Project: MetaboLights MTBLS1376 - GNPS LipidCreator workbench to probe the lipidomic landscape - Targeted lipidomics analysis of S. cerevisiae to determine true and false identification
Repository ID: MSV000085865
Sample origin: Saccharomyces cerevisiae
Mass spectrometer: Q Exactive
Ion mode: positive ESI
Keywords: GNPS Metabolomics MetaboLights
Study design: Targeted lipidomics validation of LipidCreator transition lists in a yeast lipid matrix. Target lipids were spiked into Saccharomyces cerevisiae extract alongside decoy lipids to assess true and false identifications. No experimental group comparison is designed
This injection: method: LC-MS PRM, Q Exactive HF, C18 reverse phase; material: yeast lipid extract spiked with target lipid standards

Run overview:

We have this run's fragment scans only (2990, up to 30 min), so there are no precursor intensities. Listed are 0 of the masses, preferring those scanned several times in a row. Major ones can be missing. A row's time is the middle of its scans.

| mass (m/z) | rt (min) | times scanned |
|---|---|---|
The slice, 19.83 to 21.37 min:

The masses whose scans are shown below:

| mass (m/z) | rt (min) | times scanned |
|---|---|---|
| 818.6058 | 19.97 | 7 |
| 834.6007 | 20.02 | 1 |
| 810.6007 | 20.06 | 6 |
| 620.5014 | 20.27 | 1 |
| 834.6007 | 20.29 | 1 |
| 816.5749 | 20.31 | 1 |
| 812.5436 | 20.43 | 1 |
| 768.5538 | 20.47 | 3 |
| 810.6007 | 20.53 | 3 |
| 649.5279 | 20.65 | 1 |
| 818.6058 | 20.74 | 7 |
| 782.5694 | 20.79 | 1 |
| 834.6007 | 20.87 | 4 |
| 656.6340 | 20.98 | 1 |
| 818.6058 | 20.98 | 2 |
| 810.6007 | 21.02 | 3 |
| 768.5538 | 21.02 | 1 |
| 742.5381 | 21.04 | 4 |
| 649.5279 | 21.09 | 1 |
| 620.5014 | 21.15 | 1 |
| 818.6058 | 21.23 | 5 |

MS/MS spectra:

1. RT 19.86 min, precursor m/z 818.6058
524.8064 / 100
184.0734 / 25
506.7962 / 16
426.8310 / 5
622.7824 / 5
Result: Best ion formula, uncertain: C48H85NO7P+. This spectrum alone may not be enough to confirm it. Some main peaks are unassigned, so the spectrum may be mixed.

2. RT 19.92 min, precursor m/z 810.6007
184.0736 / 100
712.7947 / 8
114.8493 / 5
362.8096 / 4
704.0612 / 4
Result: Lipid: PC 38:4 (C46H84NO8P, [M+H]+). Only the total of carbons and double bonds is known.
Annotated peaks: 184.0736 C5H15NO4P+

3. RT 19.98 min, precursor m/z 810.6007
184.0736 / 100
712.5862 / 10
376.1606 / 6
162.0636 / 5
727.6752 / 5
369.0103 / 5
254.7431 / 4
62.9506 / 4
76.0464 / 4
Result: Fragments are those of a phosphatidylcholine. Mass fits PC 38:4, C46H84NO8P, as [M+H]+. Sum composition; the individual chains are not resolved.
Annotated peaks: 184.0736 C5H15NO4P+

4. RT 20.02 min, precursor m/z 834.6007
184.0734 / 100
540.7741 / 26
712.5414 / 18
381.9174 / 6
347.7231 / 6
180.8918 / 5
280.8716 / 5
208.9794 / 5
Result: [M+H]+ of PC 40:6, C48H84NO8P (rule-based lipid annotation).
Annotated peaks: 184.0734 C5H15NO4P+

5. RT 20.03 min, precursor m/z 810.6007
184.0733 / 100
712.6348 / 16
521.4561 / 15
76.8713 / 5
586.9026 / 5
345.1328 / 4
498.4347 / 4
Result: Level 3: PC 38:4 | C46H84NO8P | [M+H]+.
Annotated peaks: 521.4561 C33H61O4+ | 184.0733 C5H15NO4P+

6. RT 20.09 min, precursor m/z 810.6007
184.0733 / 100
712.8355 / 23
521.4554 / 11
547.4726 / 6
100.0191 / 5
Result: [M+H]+ of PC 38:4, C46H84NO8P (rule-based lipid annotation).
Annotated peaks: 547.4726 C35H63O4+ | 521.4554 C33H61O4+ | 184.0733 C5H15NO4P+

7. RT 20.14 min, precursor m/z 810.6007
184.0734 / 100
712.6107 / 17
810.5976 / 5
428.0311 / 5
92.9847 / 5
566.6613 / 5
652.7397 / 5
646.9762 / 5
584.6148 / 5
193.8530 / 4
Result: PC 38:4, C46H84NO8P, [M+H]+; phosphatidylcholine by its class-specific fragments. Sum composition; the individual chains are not resolved.
Annotated peaks: 810.5976 precursor | 584.6148 C41H78N+ | 184.0734 C5H15NO4P+

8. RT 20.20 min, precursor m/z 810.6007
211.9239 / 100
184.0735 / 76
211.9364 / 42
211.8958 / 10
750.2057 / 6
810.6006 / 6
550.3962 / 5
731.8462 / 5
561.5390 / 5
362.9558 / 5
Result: [M+H]+ of PC 38:4, C46H84NO8P (rule-based lipid annotation).
Annotated peaks: 810.6006 precursor | 184.0735 C5H15NO4P+

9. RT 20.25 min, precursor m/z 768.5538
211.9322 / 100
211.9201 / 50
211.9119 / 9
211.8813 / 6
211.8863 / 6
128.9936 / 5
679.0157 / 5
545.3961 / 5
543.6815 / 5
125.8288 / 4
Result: Best ion formula, uncertain: C43H79NO8P+. Some main peaks are unassigned, so the spectrum may be mixed.

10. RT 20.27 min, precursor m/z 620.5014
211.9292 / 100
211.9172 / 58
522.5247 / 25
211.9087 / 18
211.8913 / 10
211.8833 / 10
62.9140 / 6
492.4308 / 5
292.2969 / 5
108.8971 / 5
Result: The ion is C34H71NO6P+. Some main peaks are unassigned, so the spectrum may be mixed.

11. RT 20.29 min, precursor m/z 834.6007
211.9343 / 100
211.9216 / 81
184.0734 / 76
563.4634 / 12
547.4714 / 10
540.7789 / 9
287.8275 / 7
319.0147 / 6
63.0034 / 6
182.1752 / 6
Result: PC 40:6, C48H84NO8P, [M+H]+; phosphatidylcholine by its class-specific fragments.
Annotated peaks: 547.4714 C35H63O4+ | 184.0734 C5H15NO4P+

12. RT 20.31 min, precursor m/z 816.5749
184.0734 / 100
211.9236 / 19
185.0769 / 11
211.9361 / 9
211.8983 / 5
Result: Tentatively the lipid PC 36:3;O2 (C44H82NO10P, [M+H]+).
Annotated peaks: 184.0734 C5H15NO4P+

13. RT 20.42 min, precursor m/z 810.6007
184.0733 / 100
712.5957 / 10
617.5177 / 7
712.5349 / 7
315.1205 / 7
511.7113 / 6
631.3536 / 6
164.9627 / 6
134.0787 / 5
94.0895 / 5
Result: Fragments are those of a phosphatidylcholine. Mass fits PC 38:4, C46H84NO8P, as [M+H]+.
Annotated peaks: 315.1205 C11H24O8P+ | 184.0733 C5H15NO4P+

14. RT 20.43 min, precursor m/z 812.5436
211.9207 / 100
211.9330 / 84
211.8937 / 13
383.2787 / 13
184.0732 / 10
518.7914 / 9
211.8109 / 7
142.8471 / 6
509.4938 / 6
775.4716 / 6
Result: Best ion formula, uncertain: C44H79NO10P+. This scan alone may not settle the call. Some main peaks are unassigned, so the spectrum may be mixed.

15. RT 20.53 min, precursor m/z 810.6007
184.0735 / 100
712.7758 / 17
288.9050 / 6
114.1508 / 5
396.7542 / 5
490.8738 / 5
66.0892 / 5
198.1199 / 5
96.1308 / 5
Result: PC 38:4, C46H84NO8P, [M+H]+; phosphatidylcholine by its class-specific fragments. Sum composition; the individual chains are not resolved.
Annotated peaks: 184.0735 C5H15NO4P+

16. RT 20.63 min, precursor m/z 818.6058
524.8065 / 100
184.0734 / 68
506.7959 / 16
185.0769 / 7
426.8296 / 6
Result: [M+H]+ of PC O-40:7, C48H84NO7P (rule-based lipid annotation).
Annotated peaks: 184.0734 C5H15NO4P+

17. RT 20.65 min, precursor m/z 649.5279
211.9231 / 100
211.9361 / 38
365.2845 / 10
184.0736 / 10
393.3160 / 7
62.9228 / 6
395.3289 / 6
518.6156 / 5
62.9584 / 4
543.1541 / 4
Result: Best ion formula, uncertain: C35H74N2O6P+. This scan alone may not settle the call. Some main peaks are unassigned, so the spectrum may be mixed.

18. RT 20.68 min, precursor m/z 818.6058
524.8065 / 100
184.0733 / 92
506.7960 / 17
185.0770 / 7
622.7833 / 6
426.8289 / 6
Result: Lipid: PC O-40:7 (C48H84NO7P, [M+H]+).
Annotated peaks: 184.0733 C5H15NO4P+

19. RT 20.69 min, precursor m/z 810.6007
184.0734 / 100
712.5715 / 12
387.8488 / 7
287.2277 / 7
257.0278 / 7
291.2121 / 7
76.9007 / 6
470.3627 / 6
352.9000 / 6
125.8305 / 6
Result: Lipid: PC 38:4 (C46H84NO8P, [M+H]+).
Annotated peaks: 470.3627 C30H48NO3+ | 184.0734 C5H15NO4P+

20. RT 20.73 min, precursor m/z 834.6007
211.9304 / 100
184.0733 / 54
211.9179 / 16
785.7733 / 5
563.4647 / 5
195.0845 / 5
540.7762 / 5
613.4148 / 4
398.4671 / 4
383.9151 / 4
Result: phosphatidylcholine; PC 40:6; C48H84NO8P; [M+H]+.
Annotated peaks: 184.0733 C5H15NO4P+

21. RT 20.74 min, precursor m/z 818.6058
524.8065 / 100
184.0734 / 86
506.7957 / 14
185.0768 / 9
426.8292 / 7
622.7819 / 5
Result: Lipid: PC O-40:7 (C48H84NO7P, [M+H]+). Sum composition; the individual chains are not resolved.
Annotated peaks: 184.0734 C5H15NO4P+

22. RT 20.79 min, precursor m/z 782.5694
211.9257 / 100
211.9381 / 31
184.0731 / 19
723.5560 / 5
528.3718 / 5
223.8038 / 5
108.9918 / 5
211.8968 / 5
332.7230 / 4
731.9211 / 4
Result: Best ion formula, uncertain: C44H81NO8P+.

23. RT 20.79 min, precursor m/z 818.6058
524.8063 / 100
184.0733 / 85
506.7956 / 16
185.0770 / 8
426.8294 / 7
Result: [M+H]+ of PC O-40:7, C48H84NO7P (rule-based lipid annotation). Only the total of carbons and double bonds is known.
Annotated peaks: 184.0733 C5H15NO4P+

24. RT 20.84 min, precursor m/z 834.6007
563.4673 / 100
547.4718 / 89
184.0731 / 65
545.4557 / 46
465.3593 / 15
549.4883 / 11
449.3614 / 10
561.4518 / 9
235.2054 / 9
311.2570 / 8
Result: Lipid: PC 40:6 (C48H84NO8P, [M+H]+). Sum composition; the individual chains are not resolved.
Annotated peaks: 563.4673 C35H63O5+ | 561.4518 C35H61O5+ | 549.4883 C35H65O4+ | 547.4718 C35H63O4+ | 545.4557 C35H61O4+ | 235.2054 C16H27O+ | 184.0731 C5H15NO4P+

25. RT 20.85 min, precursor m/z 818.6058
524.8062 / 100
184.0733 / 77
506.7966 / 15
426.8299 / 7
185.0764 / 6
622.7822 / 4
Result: Level 3: PC O-40:7 | C48H84NO7P | [M+H]+.
Annotated peaks: 184.0733 C5H15NO4P+

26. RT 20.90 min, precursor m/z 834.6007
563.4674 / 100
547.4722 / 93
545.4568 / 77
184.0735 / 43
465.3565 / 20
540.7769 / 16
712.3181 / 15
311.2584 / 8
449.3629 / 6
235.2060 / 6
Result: Ion C48H85NO8P+, likely [M+H]+ of C48H84NO8P; structure open. Class: Glycerophospholipids.
Annotated peaks: 563.4674 C35H63O5+ | 547.4722 C35H63O4+ | 545.4568 C35H61O4+ | 465.3565 C28H49O5+ | 449.3629 C28H49O4+ | 311.2584 C19H35O3+ | 235.2060 C16H27O+ | 184.0735 C5H15NO4P+

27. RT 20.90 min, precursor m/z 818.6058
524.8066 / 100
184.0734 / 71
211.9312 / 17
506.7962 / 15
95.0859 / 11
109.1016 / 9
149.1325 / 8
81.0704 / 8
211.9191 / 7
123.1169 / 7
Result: ether phosphatidylcholine; PC O-40:7; C48H84NO7P; [M+H]+. Only the total of carbons and double bonds is known.
Annotated peaks: 184.0734 C5H15NO4P+ | 149.1325 C11H17+ | 123.1169 C9H15+ | 109.1016 C8H13+ | 95.0859 C7H11+ | 81.0704 C6H9+

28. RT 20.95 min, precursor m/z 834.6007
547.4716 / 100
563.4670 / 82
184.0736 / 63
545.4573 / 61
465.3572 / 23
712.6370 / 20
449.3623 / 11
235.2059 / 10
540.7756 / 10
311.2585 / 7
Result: Fragments are those of a phosphatidylcholine. Mass fits PC 40:6, C48H84NO8P, as [M+H]+. Only the total of carbons and double bonds is known.
Annotated peaks: 712.6370 C47H84O4+• | 563.4670 C35H63O5+ | 547.4716 C35H63O4+ | 545.4573 C35H61O4+ | 465.3572 C28H49O5+ | 449.3623 C28H49O4+ | 311.2585 C19H35O3+ | 235.2059 C16H27O+ | 184.0736 C5H15NO4P+

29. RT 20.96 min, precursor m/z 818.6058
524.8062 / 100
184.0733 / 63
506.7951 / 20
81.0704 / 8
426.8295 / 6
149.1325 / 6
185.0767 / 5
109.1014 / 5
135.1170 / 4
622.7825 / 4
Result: Lipid: PC O-40:7 (C48H84NO7P, [M+H]+).
Annotated peaks: 184.0733 C5H15NO4P+ | 149.1325 C11H17+ | 135.1170 C10H15+ | 109.1014 C8H13+ | 81.0704 C6H9+

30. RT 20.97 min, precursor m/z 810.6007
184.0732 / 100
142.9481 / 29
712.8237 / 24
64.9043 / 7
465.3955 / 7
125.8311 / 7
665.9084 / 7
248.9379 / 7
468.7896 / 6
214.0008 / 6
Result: [M+H]+ of PC 38:4, C46H84NO8P (rule-based lipid annotation).
Annotated peaks: 465.3955 C29H53O4+ | 184.0732 C5H15NO4P+

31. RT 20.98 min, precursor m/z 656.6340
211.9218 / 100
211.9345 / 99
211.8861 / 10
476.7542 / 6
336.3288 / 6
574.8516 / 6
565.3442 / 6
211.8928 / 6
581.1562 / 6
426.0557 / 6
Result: Likely inorganic or metal-containing ion. This scan alone may not settle the call.

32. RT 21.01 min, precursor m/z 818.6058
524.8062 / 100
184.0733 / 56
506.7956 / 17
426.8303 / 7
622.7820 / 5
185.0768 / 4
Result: [M+H]+ of PC O-40:7, C48H84NO7P (rule-based lipid annotation).
Annotated peaks: 184.0733 C5H15NO4P+

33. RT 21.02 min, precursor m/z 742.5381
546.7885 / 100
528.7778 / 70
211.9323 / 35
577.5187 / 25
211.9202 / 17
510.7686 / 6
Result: Best ion formula, uncertain: C41H77NO8P+. This spectrum alone may not be enough to confirm it. Some main peaks are unassigned, so the spectrum may be mixed.

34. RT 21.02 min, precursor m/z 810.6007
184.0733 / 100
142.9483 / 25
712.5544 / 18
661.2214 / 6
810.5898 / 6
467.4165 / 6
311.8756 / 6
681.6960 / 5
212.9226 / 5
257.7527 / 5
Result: phosphatidylcholine; PC 38:4; C46H84NO8P; [M+H]+. Sum composition; the individual chains are not resolved.
Annotated peaks: 712.5544 C45H77O4P+• | 184.0733 C5H15NO4P+

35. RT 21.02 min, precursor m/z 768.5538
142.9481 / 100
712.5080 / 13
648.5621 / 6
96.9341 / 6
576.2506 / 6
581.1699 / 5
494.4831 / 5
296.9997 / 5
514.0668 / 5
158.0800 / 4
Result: Best ion formula, uncertain: C43H79NO8P+. Some main peaks are unassigned, so the spectrum may be mixed.

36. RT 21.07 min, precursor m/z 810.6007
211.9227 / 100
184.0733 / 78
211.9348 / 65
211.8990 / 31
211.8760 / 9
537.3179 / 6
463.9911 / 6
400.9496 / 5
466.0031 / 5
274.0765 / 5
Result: Level 3: PC 38:4 | C46H84NO8P | [M+H]+.
Annotated peaks: 184.0733 C5H15NO4P+

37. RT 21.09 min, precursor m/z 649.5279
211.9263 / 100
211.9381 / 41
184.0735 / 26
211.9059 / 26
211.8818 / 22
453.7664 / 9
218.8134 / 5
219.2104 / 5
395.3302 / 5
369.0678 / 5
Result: Best ion formula, uncertain: C35H74N2O6P+. This scan alone may not settle the call. Some main peaks are unassigned, so the spectrum may be mixed.

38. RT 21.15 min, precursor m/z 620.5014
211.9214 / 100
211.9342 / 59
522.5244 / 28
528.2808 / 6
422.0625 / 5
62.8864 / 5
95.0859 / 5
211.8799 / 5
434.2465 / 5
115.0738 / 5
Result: The ion is C34H71NO6P+. Some main peaks are unassigned, so the spectrum may be mixed.

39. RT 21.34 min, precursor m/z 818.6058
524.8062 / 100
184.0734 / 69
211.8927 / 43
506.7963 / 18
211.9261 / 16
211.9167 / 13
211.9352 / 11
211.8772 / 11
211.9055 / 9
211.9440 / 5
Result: Level 3: PC O-40:7 | C48H84NO7P | [M+H]+. Sum composition; the individual chains are not resolved.
Annotated peaks: 184.0734 C5H15NO4P+

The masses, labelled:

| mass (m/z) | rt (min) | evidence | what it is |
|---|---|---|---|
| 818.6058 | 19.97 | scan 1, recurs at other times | tentatively C48H85NO7P+ (the spectrum may be mixed) (perhaps background, or a peak's tail) |
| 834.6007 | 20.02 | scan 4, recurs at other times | PC 40:6, C48H84NO8P [M+H]+ (perhaps background, or a peak's tail) |
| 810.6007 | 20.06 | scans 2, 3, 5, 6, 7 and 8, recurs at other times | PC 38:4, C46H84NO8P [M+H]+ (perhaps background, or a peak's tail) |
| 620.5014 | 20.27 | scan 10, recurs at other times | probably C34H71NO6P+ (the spectrum may be mixed) (perhaps background, or a peak's tail) |
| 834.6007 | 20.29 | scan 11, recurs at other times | PC 40:6, C48H84NO8P [M+H]+ (perhaps background, or a peak's tail) |
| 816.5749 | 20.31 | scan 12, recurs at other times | tentatively PC 36:3;O2, C44H82NO10P [M+H]+ (perhaps background, or a peak's tail) |
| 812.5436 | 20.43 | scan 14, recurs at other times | tentatively C44H79NO10P+ (the spectrum may be mixed) (perhaps background, or a peak's tail) |
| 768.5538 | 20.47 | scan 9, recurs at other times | tentatively C43H79NO8P+ (the spectrum may be mixed) (perhaps background, or a peak's tail) |
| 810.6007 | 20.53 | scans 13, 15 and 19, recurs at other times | PC 38:4, C46H84NO8P [M+H]+ (perhaps background, or a peak's tail) |
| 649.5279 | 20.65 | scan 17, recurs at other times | tentatively C35H74N2O6P+ (the spectrum may be mixed) (perhaps background, or a peak's tail) |
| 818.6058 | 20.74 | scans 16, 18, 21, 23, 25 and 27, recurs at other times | PC O-40:7, C48H84NO7P [M+H]+ (perhaps background, or a peak's tail) |
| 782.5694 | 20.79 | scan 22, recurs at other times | tentatively C44H81NO8P+ (perhaps background, or a peak's tail) |
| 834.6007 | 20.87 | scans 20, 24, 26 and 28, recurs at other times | PC 40:6, C48H84NO8P [M+H]+ (perhaps background, or a peak's tail) |
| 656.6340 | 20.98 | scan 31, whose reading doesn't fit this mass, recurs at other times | unknown (perhaps background, or a peak's tail) |
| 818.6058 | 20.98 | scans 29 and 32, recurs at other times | PC O-40:7, C48H84NO7P [M+H]+ (perhaps background, or a peak's tail) |
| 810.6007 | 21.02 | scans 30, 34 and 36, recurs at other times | PC 38:4, C46H84NO8P [M+H]+ (perhaps background, or a peak's tail) |
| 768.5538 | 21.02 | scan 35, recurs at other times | tentatively C43H79NO8P+ (the spectrum may be mixed) (perhaps background, or a peak's tail) |
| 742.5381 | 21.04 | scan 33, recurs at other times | tentatively C41H77NO8P+ (the spectrum may be mixed) (perhaps background, or a peak's tail) |
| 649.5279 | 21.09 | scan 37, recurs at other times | tentatively C35H74N2O6P+ (the spectrum may be mixed) (perhaps background, or a peak's tail) |
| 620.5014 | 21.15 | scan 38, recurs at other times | probably C34H71NO6P+ (the spectrum may be mixed) (perhaps background, or a peak's tail) |
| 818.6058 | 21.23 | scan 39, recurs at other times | PC O-40:7, C48H84NO7P [M+H]+ (perhaps background, or a peak's tail) |